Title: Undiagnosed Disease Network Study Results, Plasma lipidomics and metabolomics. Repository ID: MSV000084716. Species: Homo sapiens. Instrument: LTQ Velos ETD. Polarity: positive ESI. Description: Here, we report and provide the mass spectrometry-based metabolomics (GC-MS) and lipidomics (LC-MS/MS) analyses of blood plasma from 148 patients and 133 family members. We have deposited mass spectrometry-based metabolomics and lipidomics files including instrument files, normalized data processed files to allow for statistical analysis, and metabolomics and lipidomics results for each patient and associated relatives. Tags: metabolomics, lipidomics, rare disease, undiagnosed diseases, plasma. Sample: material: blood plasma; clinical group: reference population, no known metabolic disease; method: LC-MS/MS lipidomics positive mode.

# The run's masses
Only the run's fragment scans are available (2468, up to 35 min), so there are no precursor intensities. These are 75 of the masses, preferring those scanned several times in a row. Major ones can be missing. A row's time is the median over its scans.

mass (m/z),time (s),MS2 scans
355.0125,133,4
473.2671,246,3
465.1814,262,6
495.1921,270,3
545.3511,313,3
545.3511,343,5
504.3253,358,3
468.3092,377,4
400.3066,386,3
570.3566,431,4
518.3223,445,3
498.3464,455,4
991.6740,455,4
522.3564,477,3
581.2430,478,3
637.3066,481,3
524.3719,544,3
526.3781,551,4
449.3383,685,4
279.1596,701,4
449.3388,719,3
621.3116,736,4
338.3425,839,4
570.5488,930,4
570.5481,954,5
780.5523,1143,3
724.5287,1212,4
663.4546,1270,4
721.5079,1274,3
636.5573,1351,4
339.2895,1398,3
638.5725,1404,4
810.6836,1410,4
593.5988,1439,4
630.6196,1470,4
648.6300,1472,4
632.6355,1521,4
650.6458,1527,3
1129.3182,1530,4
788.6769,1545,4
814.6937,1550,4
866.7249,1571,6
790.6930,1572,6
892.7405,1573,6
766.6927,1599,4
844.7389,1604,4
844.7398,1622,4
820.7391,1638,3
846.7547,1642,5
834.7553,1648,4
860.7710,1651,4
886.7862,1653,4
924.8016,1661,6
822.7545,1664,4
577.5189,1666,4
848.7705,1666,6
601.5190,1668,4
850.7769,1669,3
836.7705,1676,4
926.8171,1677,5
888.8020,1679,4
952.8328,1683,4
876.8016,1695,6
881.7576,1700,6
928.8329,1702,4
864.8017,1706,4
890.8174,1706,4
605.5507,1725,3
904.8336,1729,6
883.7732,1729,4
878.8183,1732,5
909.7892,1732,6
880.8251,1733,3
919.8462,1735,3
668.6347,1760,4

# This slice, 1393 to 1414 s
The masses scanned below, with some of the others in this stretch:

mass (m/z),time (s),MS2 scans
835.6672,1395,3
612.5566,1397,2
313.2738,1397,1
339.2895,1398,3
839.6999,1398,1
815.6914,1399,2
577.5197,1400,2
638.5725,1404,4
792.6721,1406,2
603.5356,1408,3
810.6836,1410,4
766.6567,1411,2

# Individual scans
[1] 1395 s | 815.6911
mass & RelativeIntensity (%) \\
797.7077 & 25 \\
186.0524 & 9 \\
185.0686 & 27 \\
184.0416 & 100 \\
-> Ion formula probably C47H94N2O6P+. The selected precursor is its M+2 isotope peak.

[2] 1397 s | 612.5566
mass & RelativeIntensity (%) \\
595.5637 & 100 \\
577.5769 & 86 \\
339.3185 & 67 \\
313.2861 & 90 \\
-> Ion formula probably C37H74NO5+. This scan alone may not settle the call. Much of the strong signal is not assigned to this ion.

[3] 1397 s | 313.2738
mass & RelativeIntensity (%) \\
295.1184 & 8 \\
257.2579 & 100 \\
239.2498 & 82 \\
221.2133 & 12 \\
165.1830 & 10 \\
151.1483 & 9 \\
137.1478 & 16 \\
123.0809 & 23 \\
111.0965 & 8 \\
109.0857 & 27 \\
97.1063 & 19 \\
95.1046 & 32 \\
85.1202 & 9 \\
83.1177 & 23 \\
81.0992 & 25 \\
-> Ion formula C19H37O3+; adduct and structure open. This scan alone may not settle the call.

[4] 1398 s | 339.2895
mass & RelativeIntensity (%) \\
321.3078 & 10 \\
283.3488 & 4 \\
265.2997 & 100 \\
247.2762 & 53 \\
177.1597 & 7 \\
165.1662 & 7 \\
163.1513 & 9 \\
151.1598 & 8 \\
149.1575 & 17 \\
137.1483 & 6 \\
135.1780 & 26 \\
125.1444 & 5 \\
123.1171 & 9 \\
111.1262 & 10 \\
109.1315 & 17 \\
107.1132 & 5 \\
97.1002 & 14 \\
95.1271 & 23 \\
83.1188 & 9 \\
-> Ion formula C21H39O3+; adduct and structure open. This scan alone may not settle the call.

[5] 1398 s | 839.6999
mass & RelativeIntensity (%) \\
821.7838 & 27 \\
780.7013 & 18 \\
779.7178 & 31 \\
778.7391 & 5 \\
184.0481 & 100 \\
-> Ion formula probably C49H96N2O6P+. This scan alone may not settle the call.

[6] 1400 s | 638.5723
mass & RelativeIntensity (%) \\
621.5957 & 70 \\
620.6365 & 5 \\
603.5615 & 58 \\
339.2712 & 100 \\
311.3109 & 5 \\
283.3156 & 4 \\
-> Ion formula probably C39H76NO5+. This scan alone may not settle the call.

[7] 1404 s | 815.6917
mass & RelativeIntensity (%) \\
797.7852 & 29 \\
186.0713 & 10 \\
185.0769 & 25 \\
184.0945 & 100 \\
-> Ion formula probably C47H94N2O6P+. The selected precursor is its M+2 isotope peak.

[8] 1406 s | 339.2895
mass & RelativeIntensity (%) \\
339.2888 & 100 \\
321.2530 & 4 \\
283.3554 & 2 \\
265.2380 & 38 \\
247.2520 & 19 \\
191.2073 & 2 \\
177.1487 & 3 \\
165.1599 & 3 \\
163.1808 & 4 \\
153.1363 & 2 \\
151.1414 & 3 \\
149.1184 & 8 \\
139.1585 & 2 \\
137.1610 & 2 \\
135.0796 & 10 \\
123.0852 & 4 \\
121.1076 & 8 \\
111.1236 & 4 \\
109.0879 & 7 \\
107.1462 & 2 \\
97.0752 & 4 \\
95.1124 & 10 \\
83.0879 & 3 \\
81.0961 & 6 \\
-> Ion formula probably C21H39O3+. This scan alone may not settle the call.

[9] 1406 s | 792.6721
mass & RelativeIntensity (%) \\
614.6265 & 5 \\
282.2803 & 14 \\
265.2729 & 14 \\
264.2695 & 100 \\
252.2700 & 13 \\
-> Probably HexCer 42:2;O2, C48H91NO8, as [M+H-H2O]+.
Assigned peaks: 252.2700 = C17H34N+ | 264.2695 = C18H34N+ | 282.2803 = C18H36NO+ | 614.6265 = C42H80NO+

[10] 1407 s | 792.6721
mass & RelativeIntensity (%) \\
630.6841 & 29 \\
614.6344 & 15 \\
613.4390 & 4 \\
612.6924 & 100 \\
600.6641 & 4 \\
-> Ion formula probably C48H90NO7+. This scan alone may not settle the call. Much of the strong signal is not assigned to this ion.

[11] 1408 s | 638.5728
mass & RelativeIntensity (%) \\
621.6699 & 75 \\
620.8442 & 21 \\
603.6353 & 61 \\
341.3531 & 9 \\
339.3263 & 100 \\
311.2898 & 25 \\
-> Ion formula probably C39H76NO5+.

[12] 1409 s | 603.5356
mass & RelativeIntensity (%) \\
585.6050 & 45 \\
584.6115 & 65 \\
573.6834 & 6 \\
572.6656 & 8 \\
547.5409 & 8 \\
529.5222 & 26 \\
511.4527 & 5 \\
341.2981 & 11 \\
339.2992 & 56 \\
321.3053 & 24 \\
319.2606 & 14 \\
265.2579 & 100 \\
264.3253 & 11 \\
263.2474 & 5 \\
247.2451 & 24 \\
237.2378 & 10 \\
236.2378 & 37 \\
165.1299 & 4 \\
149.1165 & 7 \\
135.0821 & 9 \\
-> Ion formula probably C39H71O4+.

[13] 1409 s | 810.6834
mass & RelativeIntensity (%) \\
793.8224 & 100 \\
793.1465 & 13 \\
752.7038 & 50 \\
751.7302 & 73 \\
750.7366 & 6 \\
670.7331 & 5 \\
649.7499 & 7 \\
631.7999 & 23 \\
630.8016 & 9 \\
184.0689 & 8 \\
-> Ion formula C48H92NO8+; adduct and structure open. This scan alone may not settle the call. Much of the strong signal is not assigned to this ion.

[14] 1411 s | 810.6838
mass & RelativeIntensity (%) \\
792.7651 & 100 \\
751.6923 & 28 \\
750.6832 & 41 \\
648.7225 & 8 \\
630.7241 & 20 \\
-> Ion formula C48H92NO8+; adduct and structure open. This scan alone may not settle the call. Much of the strong signal is not assigned to this ion.

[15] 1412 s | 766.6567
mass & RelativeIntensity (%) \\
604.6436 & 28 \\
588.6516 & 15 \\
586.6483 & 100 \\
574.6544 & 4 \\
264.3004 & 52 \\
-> Ion formula C46H88NO7+; adduct and structure open. This scan alone may not settle the call.

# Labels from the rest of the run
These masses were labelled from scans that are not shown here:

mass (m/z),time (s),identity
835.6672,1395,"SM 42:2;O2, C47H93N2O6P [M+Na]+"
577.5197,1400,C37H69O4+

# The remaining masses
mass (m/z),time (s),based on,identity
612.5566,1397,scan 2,tentatively C37H74NO5+ (the spectrum may be mixed)
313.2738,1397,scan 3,probably C19H37O3+
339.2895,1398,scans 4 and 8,probably C21H39O3+
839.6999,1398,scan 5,tentatively C49H96N2O6P+
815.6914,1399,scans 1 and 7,perhaps an isotope peak of C47H94N2O6P+
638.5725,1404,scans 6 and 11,tentatively C39H76NO5+
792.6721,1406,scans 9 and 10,"likely HexCer 42:2;O2, C48H91NO8 [M+H-H2O]+"
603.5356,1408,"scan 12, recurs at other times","tentatively C39H71O4+ (perhaps background, or a peak's tail)"
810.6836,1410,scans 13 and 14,probably C48H92NO8+ (the spectrum may be mixed)
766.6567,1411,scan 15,probably C46H88NO7+